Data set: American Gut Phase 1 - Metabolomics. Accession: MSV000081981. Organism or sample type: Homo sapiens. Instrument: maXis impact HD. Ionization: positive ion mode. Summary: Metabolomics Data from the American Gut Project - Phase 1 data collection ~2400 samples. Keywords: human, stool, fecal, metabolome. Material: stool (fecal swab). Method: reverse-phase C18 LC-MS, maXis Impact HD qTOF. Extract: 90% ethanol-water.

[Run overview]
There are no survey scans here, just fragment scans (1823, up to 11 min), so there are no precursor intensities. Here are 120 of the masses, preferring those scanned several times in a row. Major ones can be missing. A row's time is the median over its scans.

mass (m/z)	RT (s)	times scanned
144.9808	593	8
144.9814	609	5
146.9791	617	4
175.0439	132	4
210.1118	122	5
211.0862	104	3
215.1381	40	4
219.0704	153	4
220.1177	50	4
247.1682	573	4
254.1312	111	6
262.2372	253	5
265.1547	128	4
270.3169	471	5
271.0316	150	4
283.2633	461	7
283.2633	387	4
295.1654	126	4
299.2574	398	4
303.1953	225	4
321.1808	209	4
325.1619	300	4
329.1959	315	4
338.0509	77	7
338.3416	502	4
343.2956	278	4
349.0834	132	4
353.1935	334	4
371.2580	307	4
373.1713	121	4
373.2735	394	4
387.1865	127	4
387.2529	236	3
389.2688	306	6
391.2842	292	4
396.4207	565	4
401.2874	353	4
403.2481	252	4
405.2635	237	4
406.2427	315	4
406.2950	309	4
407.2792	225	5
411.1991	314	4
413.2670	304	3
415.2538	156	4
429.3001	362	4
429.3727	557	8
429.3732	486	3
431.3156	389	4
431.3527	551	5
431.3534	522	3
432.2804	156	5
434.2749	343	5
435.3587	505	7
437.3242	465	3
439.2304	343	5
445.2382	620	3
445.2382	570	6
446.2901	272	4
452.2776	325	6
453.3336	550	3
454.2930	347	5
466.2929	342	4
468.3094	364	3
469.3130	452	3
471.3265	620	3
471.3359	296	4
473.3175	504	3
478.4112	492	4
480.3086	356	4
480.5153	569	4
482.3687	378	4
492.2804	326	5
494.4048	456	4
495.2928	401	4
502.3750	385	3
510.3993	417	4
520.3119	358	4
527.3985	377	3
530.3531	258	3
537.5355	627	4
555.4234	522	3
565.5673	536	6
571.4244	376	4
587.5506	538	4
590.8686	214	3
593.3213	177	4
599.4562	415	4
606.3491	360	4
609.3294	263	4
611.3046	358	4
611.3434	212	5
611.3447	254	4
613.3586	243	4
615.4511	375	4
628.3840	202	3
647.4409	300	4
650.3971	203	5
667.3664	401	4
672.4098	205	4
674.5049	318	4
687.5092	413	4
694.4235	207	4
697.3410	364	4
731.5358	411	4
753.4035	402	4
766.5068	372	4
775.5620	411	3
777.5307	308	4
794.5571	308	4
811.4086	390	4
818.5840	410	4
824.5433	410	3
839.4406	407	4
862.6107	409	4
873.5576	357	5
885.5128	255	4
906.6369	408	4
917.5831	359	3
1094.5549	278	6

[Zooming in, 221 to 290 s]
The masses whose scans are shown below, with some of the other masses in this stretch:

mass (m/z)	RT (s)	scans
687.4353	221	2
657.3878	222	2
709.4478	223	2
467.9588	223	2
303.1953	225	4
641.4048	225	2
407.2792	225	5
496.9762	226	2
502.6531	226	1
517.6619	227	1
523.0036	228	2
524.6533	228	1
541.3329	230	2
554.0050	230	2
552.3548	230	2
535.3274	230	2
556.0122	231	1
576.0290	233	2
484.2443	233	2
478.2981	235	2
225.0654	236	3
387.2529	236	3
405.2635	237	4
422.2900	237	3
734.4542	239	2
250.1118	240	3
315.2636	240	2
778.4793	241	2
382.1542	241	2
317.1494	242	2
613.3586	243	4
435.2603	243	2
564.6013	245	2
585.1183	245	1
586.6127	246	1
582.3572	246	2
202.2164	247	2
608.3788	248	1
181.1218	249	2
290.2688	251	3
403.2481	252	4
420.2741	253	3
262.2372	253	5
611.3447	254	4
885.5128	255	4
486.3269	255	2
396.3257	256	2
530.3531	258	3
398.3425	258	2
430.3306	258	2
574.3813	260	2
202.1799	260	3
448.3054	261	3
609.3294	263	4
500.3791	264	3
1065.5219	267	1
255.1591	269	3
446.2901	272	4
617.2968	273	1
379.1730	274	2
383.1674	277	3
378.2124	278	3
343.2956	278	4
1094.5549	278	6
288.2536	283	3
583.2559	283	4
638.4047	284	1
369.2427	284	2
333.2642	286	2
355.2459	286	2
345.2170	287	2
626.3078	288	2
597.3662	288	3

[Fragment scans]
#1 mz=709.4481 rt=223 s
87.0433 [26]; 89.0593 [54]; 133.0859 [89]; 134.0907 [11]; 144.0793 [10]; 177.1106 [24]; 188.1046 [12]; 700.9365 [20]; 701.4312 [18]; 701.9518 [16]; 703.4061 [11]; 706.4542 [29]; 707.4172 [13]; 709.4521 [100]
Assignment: Small ions: 133.0859 C6H13O3+, 89.0593 C4H9O2+, 87.0433 C4H7O2+. Commonly read as 133.0859 (polyethylene glycol unit), 89.0593 (polyethylene glycol unit), though other structures fit.

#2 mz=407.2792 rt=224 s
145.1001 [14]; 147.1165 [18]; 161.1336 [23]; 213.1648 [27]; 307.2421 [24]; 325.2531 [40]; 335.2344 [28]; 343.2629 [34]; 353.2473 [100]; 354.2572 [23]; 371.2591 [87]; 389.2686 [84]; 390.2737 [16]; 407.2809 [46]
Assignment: Tentatively 3-alpha-7-beta-12-keto, CC(CCC(=O)O)C1CCC2C3C(O)CC4CC(O)CCC4(C)C3CC(=O)C12C (C24H38O5, [M+H]+).
Structure candidates for C24H38O5 [M+H]+, most likely first:
3-alpha-7-beta-12-keto, CC(CCC(=O)O)C1CCC2C3C(O)CC4CC(O)CCC4(C)C3CC(=O)C12C (55%)
3alpha,12beta-Dihydroxy-11-oxo-5beta-cholan-24-oic Acid, CC(CCC(=O)O)C1CCC2C3CCC4CC(O)CCC4(C)C3C(=O)C(O)C12C (5%)
CC(CCC(=O)O)C1CC(=O)C2C3CCC4CC(O)CCC4(C)C3CC(O)C12C (4%)
not listed (36%)
Assigned peaks:
145.1001 C11H13+
147.1165 C11H15+
307.2421 C23H31+
325.2531 C23H33O+
335.2344 C24H31O+
343.2629 C23H35O2+ loss of CH2O2 + H2O
353.2473 C24H33O2+ loss of 3 H2O
389.2686 C24H37O4+ loss of H2O
407.2809 precursor

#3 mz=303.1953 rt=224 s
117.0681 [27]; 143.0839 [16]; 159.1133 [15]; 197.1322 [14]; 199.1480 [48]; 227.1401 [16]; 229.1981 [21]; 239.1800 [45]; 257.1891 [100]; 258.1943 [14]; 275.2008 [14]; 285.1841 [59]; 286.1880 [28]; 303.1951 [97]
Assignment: Composition C19H27O3+; not identified further.
Assigned peaks:
197.1322 C15H17+ loss of C4H10O3
199.1480 C15H19+ loss of C4H8O3
239.1800 C18H23+ loss of CH2O2 + H2O
257.1891 C18H25O+ loss of CH2O2
275.2008 C18H27O2+ loss of CO
285.1841 C19H25O2+ loss of H2O
303.1951 precursor

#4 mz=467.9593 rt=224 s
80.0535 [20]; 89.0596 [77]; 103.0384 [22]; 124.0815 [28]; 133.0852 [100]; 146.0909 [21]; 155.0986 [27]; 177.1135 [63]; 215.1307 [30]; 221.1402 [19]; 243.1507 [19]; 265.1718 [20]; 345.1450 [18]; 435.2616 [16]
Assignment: Small ions: 146.0909 C5H12N3O2+, 103.0384 C4H7O3+, 89.0596 C4H9O2+. Commonly read as 89.0596 (polyethylene glycol unit), though other structures fit.

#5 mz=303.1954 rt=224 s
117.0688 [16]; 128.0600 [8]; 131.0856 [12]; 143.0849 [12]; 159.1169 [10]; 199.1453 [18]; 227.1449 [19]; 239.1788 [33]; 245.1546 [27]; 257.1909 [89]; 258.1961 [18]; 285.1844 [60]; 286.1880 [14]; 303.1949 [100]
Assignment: Composition C19H27O3+; not identified further. This scan alone may not settle the call.

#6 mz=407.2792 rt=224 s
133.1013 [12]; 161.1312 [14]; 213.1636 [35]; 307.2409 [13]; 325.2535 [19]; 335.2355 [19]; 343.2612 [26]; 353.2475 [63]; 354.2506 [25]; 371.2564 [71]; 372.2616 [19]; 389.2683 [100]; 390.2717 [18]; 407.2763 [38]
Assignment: C24H38O5, [M+H]+: 3-alpha-7-beta-12-keto or an isomer (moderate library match). CC(CCC(=O)O)C1CCC2C3C(O)CC4CC(O)CCC4(C)C3CC(=O)C12C. Belongs to Steroids and steroid derivatives.
Assigned peaks:
133.1013 C10H13+
161.1312 C12H17+
213.1636 C16H21+ loss of C8H18O5
307.2409 C23H31+
335.2355 C24H31O+
343.2612 C23H35O2+ loss of CH2O2 + H2O
353.2475 C24H33O2+ loss of 3 H2O
371.2564 C24H35O3+ loss of 2 H2O
389.2683 C24H37O4+ loss of H2O
407.2763 precursor

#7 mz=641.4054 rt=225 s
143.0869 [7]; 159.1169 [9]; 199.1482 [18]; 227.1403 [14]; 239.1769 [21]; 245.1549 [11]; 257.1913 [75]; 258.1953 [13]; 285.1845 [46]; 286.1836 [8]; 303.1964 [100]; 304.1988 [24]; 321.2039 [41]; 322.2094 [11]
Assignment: Composition C38H57O8+; not identified further. This scan alone may not settle the call.

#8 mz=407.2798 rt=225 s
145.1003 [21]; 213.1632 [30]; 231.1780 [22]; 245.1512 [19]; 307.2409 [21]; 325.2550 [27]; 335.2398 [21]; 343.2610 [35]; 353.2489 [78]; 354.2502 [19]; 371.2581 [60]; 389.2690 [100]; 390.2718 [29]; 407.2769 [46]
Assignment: Likely 3-alpha-7-beta-12-keto, CC(CCC(=O)O)C1CCC2C3C(O)CC4CC(O)CCC4(C)C3CC(=O)C12C or a close isomer (C24H38O5, [M+H]+). Likely class: Steroids and steroid derivatives.
Structure candidates for C24H38O5 [M+H]+, most likely first:
3-alpha-7-beta-12-keto, CC(CCC(=O)O)C1CCC2C3C(O)CC4CC(O)CCC4(C)C3CC(=O)C12C (24%)
CC(CCC(=O)O)C1CCC2C3C(=O)CC4CC(O)CCC4(C)C3C(O)CC12C (9%)
3alpha,12beta-Dihydroxy-11-oxo-5beta-cholan-24-oic Acid, CC(CCC(=O)O)C1CCC2C3CCC4CC(O)CCC4(C)C3C(=O)C(O)C12C (8%)
CC(CCC(=O)O)C1CC(=O)C2C3CCC4CC(O)CCC4(C)C3CC(O)C12C (3%)
not listed (56%)
Assigned peaks:
145.1003 C11H13+
213.1632 C16H21+ loss of C8H18O5
245.1512 C16H21O2+ loss of C8H18O3
307.2409 C23H31+
343.2610 C23H35O2+ loss of CH2O2 + H2O
371.2581 C24H35O3+ loss of 2 H2O
389.2690 C24H37O4+ loss of H2O
407.2769 precursor

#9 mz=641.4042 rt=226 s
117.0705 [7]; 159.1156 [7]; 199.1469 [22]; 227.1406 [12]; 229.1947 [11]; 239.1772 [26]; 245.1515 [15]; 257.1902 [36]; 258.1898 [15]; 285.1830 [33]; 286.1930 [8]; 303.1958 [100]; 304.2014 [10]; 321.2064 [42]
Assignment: Composition C38H57O8+; not identified further.
Assigned peaks:
159.1156 C12H15+
199.1469 C15H19+
229.1947 C17H25+
239.1772 C18H23+
245.1515 C16H21O2+
257.1902 C18H25O+
285.1830 C19H25O2+
303.1958 C19H27O3+
321.2064 C19H29O4+

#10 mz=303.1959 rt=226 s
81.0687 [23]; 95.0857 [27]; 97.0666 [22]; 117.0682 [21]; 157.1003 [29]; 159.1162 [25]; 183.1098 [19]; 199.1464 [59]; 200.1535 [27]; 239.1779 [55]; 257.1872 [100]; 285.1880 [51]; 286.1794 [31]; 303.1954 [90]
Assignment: Composition C19H27O3+; not identified further.

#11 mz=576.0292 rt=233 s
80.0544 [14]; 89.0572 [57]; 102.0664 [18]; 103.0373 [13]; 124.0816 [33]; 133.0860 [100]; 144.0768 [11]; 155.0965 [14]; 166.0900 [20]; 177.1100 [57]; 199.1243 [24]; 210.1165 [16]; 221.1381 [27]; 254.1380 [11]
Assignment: Level 4: C21H15BrFN7O7 | [M+H]+.
Assigned peaks:
102.0664 C3H8N3O+
144.0768 C5H10N3O2+
166.0900 C9H11FN2+•

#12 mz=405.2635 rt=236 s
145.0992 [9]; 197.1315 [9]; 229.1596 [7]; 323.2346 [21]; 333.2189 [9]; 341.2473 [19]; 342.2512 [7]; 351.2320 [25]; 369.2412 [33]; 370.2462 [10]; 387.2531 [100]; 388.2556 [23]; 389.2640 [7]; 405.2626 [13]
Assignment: Tentative: 3a-7,12-diketo-cholanic-acid (C24H36O5, [M+H]+), CC(CCC(=O)O)C1CCC2C3C(=O)CC4CC(O)CCC4(C)C3CC(=O)C12C, or a close isomer. Alternative with the same formula: CC(CCC(=O)O)C1CCC2C3C(=O)C(=O)C4CC(O)CCC4(C)C3CCC12C. Compound class: Lipids and lipid-like molecules > Steroids and steroid derivatives.
Assigned peaks:
197.1315 C15H17+
323.2346 C23H31O+
333.2189 C24H29O+
341.2473 C23H33O2+ loss of CH2O2 + H2O
351.2320 C24H31O2+ loss of 3 H2O
369.2412 C24H33O3+ loss of 2 H2O
387.2531 C24H35O4+ loss of H2O
405.2626 precursor

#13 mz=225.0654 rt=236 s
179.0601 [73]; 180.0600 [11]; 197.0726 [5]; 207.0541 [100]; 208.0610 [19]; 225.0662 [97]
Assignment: [M+H]+ of phenazine-1-carboxylic acid (C13H8N2O2); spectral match. O=C(O)c1cccc2nc3ccccc3nc12.
Assigned peaks:
179.0601 C12H7N2+ loss of CH2O2
207.0541 C13H7N2O+ loss of H2O
225.0662 precursor

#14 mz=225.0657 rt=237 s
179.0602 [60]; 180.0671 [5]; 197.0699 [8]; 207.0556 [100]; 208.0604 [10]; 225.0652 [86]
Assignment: [M+H]+, C13H8N2O2, O=C(O)c1cccc2nc3ccccc3nc12, phenazine-1-carboxylic acid [level 2] Regioisomers cannot be ruled out by MS2.
Assigned peaks:
179.0602 C12H7N2+ loss of CH2O2
197.0699 C12H9N2O+ loss of CO
207.0556 C13H7N2O+ loss of H2O
225.0652 precursor

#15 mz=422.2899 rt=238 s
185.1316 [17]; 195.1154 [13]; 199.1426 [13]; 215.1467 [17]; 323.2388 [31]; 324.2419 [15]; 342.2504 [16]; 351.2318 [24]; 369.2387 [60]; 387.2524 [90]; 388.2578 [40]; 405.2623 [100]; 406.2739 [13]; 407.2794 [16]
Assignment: Elutes with scan 12, and together they fit one molecule, C24H36O5, as [M+H]+ there and [M+NH4]+ here. That would make the ion C24H40NO5+.
Structure candidates for C24H36O5 [M+NH4]+, most likely first:
3alpha-Hydroxy-1,7-dioxo-5beta-cholan-24-oic Acid, CC(CCC(=O)O)C1CCC2C3C(=O)CC4CC(O)CC(=O)C4(C)C3CCC12C (10%)
3a-7,12-diketo-cholanic-acid, CC(CCC(=O)O)C1CCC2C3C(=O)CC4CC(O)CCC4(C)C3CC(=O)C12C (6%)
not listed (84%)
Assigned peaks:
185.1316 C14H17+
195.1154 C15H15+
351.2318 C24H31O2+
369.2387 C24H33O3+ loss of 2 H2O + NH3
387.2524 C24H35O4+ loss of H2O + NH3
405.2623 C24H37O5+ loss of NH3

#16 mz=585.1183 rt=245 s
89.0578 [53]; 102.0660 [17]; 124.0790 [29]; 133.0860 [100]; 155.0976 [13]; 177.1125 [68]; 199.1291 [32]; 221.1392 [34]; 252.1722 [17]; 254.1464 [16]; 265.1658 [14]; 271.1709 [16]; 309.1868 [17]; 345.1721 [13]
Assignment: Small ions: 133.0860 C6H13O3+. Commonly read as 133.0860 (polyethylene glycol unit), though other structures fit.

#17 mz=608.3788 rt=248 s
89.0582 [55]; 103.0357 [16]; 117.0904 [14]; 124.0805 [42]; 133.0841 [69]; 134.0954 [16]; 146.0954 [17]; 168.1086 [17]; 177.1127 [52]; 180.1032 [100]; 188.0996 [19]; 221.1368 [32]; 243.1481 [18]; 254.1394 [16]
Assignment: Small ions: 146.0954 C10H12N+, 134.0954 C9H12N+.

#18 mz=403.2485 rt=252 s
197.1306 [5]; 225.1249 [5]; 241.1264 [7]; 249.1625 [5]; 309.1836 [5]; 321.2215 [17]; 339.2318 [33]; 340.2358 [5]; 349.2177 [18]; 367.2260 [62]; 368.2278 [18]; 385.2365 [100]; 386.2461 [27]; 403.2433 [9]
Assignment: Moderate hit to Dehydrocholic acid, CC(CCC(=O)O)C1CCC2C3C(=O)CC4CC(=O)CCC4(C)C3CC(=O)C12C; C24H34O5 as [M+H]+. The formula is firmer than the structure.
Assigned peaks:
197.1306 C15H17+
309.1836 C21H25O2+
321.2215 C23H29O+
339.2318 C23H31O2+ loss of CH2O2 + H2O
367.2260 C24H31O3+ loss of 2 H2O
385.2365 C24H33O4+ loss of H2O
386.2461 C24H34O4+•
403.2433 precursor

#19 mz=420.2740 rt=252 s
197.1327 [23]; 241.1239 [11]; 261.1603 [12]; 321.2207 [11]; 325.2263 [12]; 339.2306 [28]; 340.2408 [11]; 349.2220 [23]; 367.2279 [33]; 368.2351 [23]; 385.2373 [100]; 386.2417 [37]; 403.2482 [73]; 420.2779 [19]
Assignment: Comes out with scan 18, and the two masses fit one molecule, C24H34O5, as [M+H]+ there and [M+NH4]+ here. The ion is then C24H38NO5+.
Assigned peaks:
197.1327 C15H17+
321.2207 C23H29O+
339.2306 C23H31O2+
349.2220 C20H31NO4+•
368.2351 C24H32O3+•
385.2373 C24H33O4+ loss of H2O + NH3
403.2482 C24H35O5+ loss of NH3
420.2779 precursor

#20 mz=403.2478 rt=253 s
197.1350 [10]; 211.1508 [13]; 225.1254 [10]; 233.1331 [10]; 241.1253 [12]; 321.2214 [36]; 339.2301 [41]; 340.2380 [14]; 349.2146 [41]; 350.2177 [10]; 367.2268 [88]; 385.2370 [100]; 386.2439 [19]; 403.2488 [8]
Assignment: [M+H]+ of C24H34O5. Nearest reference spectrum Dehydrocholic acid, CC(CCC(=O)O)C1CCC2C3C(=O)CC4CC(=O)CCC4(C)C3CC(=O)C12C; the fit is partial, so an isomer is as likely.
Assigned peaks:
225.1254 C16H17O+ loss of C8H18O4
321.2214 C23H29O+
339.2301 C23H31O2+ loss of CH2O2 + H2O
340.2380 C23H32O2+•
349.2146 C24H29O2+ loss of 3 H2O
367.2268 C24H31O3+ loss of 2 H2O
385.2370 C24H33O4+ loss of H2O
386.2439 C24H34O4+•
403.2488 precursor

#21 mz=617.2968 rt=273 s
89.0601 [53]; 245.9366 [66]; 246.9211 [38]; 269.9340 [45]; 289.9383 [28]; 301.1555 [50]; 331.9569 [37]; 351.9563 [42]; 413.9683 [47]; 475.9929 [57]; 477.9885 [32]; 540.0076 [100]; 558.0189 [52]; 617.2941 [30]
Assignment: Small ions: 89.0601 C4H9O2+. Commonly read as 89.0601 (polyethylene glycol unit), though other structures fit.

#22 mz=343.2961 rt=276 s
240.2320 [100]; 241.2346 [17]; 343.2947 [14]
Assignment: Composition C19H39N2O3+; not identified further. Likely class: Carboxylic acids and derivatives.
Assigned peaks:
240.2320 C15H30NO+ loss of C4H9NO2
343.2947 precursor

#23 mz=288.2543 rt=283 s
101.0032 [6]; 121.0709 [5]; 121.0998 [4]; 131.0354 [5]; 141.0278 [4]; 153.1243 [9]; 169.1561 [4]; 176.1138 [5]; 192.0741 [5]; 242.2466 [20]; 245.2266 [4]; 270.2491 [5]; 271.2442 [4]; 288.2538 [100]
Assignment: Composition C16H34NO3+; not identified further. This scan alone may not settle the call.

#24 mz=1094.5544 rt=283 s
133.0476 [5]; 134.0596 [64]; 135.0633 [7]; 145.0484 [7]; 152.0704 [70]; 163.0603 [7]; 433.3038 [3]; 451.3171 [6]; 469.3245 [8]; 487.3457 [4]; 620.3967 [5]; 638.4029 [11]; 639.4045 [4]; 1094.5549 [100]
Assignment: [M+H]+ of C55H83NO21; a weak lead is avenacin A-1, CNc1ccccc1C(=O)OC1CC2(C)C(O)CC3(C)C4(C)CCC5C(C)(CO)C(OC6OCC(OC7OC(CO)C(O)C(O)C7O)C(O)C6OC6OC(CO)C(O)C(O)C6O)CCC5(C)C4CC4OC43C2CC1(C)C=O or something close to it. Likely class: Prenol lipids.
Assigned peaks:
134.0596 C8H8NO+
145.0484 C6H9O4+
152.0704 C8H10NO2+
163.0603 C6H11O5+
451.3171 C30H43O3+
620.3967 C31H58NO11+
638.4029 C38H56NO7+
1094.5549 precursor

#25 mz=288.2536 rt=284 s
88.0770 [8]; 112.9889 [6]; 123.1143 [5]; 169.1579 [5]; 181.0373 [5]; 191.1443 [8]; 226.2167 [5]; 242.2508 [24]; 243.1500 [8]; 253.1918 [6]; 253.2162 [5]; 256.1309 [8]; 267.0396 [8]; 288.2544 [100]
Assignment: Precursor loses H2O + NH3 to 253.2162.

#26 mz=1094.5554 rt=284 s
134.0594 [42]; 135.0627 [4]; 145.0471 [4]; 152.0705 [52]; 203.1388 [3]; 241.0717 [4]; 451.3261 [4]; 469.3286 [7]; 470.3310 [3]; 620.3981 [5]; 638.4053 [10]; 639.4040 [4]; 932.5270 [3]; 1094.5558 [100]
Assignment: [M+H]+ of C55H83NO21; a weak lead is avenacin A-1, CNc1ccccc1C(=O)OC1CC2(C)C(O)CC3(C)C4(C)CCC5C(C)(CO)C(OC6OCC(OC7OC(CO)C(O)C(O)C7O)C(O)C6OC6OC(CO)C(O)C(O)C6O)CCC5(C)C4CC4OC43C2CC1(C)C=O or something close to it. Likely class: Prenol lipids.
Assigned peaks:
134.0594 C8H8NO+
152.0705 C8H10NO2+
451.3261 C23H47O8+
469.3286 C30H45O4+
620.3981 C31H58NO11+
1094.5558 precursor

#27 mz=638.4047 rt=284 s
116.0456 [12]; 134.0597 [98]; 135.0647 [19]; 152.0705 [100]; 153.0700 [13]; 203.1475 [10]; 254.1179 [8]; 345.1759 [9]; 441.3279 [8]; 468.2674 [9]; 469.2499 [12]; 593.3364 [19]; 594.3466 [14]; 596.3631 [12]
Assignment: Tentative composition C38H56NO7+.
Structure candidates for C38H55NO7 [M+H]+, most likely first:
CNc1ccccc1C(=O)OC1CC2(C)C(O)CC3(C)C4(C)CCC5C(C)(CO)C(O)CCC5(C)C4CC4OC43C2CC1(C)C=O (10%)
CNc1ccccc1C(=O)OC1CC2(C)C(O)CC3(C)C(C(=O)CC4C5(C)CCC(O)C(C)(CO)C5CCC43C)C2CC1(C)C=O (8%)
not listed (82%)
Assigned peaks:
134.0597 C8H8NO+
152.0705 C8H10NO2+
153.0700 C12H9+
254.1179 C16H16NO2+

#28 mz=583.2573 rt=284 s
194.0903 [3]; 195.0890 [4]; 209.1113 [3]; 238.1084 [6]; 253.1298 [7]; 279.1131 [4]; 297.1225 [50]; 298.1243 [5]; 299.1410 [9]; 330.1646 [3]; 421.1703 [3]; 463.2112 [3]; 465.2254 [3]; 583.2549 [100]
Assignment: Tentative composition C33H35N4O6+.
Assigned peaks:
209.1113 C7H17N2O5+
238.1084 C15H14N2O+•
279.1131 C17H15N2O2+
297.1225 C17H17N2O3+
299.1410 C22H19O+
330.1646 C14H24N3O6+
421.1703 C31H21N2+
583.2549 precursor

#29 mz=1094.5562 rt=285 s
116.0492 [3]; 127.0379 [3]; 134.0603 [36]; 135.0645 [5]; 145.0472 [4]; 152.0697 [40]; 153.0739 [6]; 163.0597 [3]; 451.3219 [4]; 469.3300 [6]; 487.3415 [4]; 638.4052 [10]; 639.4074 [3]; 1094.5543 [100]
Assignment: [M+H]+ of C55H83NO21; a weak lead is avenacin A-1, CNc1ccccc1C(=O)OC1CC2(C)C(O)CC3(C)C4(C)CCC5C(C)(CO)C(OC6OCC(OC7OC(CO)C(O)C(O)C7O)C(O)C6OC6OC(CO)C(O)C(O)C6O)CCC5(C)C4CC4OC43C2CC1(C)C=O or something close to it. Likely class: Prenol lipids.
Assigned peaks:
116.0492 C8H6N+
127.0379 C6H7O3+
134.0603 C8H8NO+
152.0697 C8H10NO2+
163.0597 C6H11O5+
451.3219 C33H41N+•
469.3300 C30H45O4+
487.3415 C30H47O5+
1094.5543 precursor

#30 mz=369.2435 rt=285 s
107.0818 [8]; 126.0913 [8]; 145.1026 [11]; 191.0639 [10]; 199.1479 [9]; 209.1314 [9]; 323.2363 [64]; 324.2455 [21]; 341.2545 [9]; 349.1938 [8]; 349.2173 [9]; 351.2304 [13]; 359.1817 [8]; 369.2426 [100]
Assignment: Tentative composition C24H33O3+.
Assigned peaks:
199.1479 C15H19+ loss of C9H14O3
209.1314 C16H17+ loss of C8H16O3
323.2363 C23H31O+ loss of CH2O2
324.2455 C23H32O+•
351.2304 C24H31O2+ loss of H2O

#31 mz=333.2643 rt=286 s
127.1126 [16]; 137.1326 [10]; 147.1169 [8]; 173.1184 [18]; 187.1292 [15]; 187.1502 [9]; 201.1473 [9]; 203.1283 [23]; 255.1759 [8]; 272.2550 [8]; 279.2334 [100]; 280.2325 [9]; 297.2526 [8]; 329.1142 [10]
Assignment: Composition C18H37O5+; not identified further. This scan alone may not settle the call.

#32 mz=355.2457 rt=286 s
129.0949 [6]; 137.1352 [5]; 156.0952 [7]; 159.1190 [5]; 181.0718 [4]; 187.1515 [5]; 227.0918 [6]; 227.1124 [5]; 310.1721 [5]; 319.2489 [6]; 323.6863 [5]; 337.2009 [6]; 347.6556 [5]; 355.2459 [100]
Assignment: Tentative composition C18H36NaO5+. Another ion of the same compound would help confirm this.

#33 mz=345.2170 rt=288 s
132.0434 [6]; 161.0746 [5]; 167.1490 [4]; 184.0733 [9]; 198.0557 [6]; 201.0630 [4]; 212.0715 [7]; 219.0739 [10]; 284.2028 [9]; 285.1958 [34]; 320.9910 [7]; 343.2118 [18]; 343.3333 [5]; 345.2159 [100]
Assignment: Tentative composition C20H29N2O3+.

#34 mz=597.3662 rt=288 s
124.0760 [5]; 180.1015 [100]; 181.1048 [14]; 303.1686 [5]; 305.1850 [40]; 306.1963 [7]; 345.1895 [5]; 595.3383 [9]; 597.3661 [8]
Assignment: Tentatively Stercobilinogen, CCC1C(=O)NC(Cc2[nH]c(Cc3[nH]c(CC4NC(=O)C(C)C4CC)c(C)c3CCC(=O)O)c(CCC(=O)O)c2C)C1C (C33H48N4O6, [M+H]+). Likely class: Tetrapyrroles and derivatives.
Structure candidates for C33H48N4O6 [M+H]+, most likely first:
Stercobilinogen, CCC1C(=O)NC(Cc2[nH]c(Cc3[nH]c(CC4NC(=O)C(C)C4CC)c(C)c3CCC(=O)O)c(CCC(=O)O)c2C)C1C (68%)
not listed (32%)
Assigned peaks:
124.0760 C7H10NO+
180.1015 C10H14NO2+
303.1686 C17H23N2O3+
305.1850 C17H25N2O3+
306.1963 C20H24N3+
345.1895 C18H25N4O3+
597.3661 precursor

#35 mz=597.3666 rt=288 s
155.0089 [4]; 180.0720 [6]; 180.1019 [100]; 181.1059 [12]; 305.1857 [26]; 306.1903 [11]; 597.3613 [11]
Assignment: Tentatively Stercobilinogen, CCC1C(=O)NC(Cc2[nH]c(Cc3[nH]c(CC4NC(=O)C(C)C4CC)c(C)c3CCC(=O)O)c(CCC(=O)O)c2C)C1C (C33H48N4O6, [M+H]+). Likely class: Tetrapyrroles and derivatives.
Structure candidates for C33H48N4O6 [M+H]+, most likely first:
Stercobilinogen, CCC1C(=O)NC(Cc2[nH]c(Cc3[nH]c(CC4NC(=O)C(C)C4CC)c(C)c3CCC(=O)O)c(CCC(=O)O)c2C)C1C (69%)
not listed (31%)
Assigned peaks:
155.0089 C5H3N2O4+
180.1019 C10H14NO2+
305.1857 C17H25N2O3+
597.3613 precursor

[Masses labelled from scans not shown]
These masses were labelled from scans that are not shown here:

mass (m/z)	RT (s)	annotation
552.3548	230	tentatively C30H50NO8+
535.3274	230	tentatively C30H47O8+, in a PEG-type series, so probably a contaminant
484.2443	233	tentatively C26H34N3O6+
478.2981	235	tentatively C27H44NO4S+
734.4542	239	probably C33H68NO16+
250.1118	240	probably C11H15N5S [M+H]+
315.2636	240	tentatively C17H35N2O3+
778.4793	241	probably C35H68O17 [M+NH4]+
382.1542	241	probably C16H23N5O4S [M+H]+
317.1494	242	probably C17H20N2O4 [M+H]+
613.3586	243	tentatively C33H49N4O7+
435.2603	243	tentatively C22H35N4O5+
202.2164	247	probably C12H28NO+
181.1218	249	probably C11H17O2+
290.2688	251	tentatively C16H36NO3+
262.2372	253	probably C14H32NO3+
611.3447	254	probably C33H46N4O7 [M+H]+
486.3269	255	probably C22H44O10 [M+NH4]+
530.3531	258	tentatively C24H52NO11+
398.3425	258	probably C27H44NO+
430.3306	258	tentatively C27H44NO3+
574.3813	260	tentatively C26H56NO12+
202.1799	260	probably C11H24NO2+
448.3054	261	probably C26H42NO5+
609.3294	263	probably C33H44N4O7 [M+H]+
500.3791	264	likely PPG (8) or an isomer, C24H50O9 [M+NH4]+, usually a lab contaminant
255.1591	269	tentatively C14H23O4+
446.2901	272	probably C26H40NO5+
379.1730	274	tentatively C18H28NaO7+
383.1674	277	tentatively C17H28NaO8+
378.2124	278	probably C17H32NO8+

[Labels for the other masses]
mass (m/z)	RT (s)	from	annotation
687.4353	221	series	probably an ethoxylated polymer, one of a series 44.026 Da apart in neutral mass
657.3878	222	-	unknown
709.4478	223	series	probably an ethoxylated polymer, one of a series 44.026 Da apart in neutral mass
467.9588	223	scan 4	unknown
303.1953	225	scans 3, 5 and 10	C19H27O3+
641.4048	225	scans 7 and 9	probably C38H57O8+
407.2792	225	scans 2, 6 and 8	likely 3-alpha-7-beta-12-keto or an isomer, C24H38O5 [M+H]+
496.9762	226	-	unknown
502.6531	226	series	probably an ethoxylated polymer, one of a series 44.026 Da apart in neutral mass
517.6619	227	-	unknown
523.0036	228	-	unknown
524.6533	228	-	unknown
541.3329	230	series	probably an ethoxylated polymer, one of a series 44.026 Da apart in neutral mass
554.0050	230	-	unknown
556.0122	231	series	probably an ethoxylated polymer, one of a series 44.026 Da apart in neutral mass
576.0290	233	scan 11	probably C21H15BrFN7O7 [M+H]+
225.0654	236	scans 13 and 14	putatively phenazine-1-carboxylic acid, C13H8N2O2 [M+H]+
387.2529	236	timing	probably [M+H-H2O]+ of the molecule that gives 405.2635 (tentatively 3a-7,12-diketo-cholanic-acid or an isomer)
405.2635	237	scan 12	tentatively 3a-7,12-diketo-cholanic-acid or an isomer, C24H36O5 [M+H]+
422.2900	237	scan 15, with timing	probably [M+NH4]+ of the molecule that gives 405.2635 (tentatively 3a-7,12-diketo-cholanic-acid or an isomer)
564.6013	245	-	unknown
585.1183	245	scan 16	unknown
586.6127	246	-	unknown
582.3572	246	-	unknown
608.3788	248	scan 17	unknown
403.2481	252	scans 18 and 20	tentatively Dehydrocholic acid or an isomer, C24H34O5 [M+H]+
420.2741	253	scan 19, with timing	probably [M+NH4]+ of the molecule that gives 403.2481 (tentatively Dehydrocholic acid or an isomer)
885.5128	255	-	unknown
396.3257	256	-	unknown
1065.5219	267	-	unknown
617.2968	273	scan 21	unknown
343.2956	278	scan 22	C19H39N2O3+
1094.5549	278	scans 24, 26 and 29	tentatively avenacin A-1 or an isomer, C55H83NO21 [M+H]+
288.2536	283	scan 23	probably C16H34NO3+
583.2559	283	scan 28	tentatively C33H35N4O6+
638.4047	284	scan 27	tentatively C38H56NO7+
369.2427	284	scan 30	tentatively C24H33O3+
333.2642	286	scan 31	probably C18H37O5+
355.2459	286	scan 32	tentatively C18H36NaO5+
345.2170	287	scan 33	tentatively C20H29N2O3+
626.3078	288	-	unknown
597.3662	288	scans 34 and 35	tentatively Stercobilinogen, C33H48N4O6 [M+H]+

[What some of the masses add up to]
- At 237 s, 3 masses probably come from one molecule, tentatively 3a-7,12-diketo-cholanic-acid or an isomer (C24H36O5): 405.2635 [M+H]+, 422.2900 [M+NH4]+ and 387.2529 [M+H-H2O]+.
- At 252 s, 2 masses probably come from one molecule, tentatively Dehydrocholic acid or an isomer (C24H34O5): 403.2481 [M+H]+ and 420.2741 [M+NH4]+.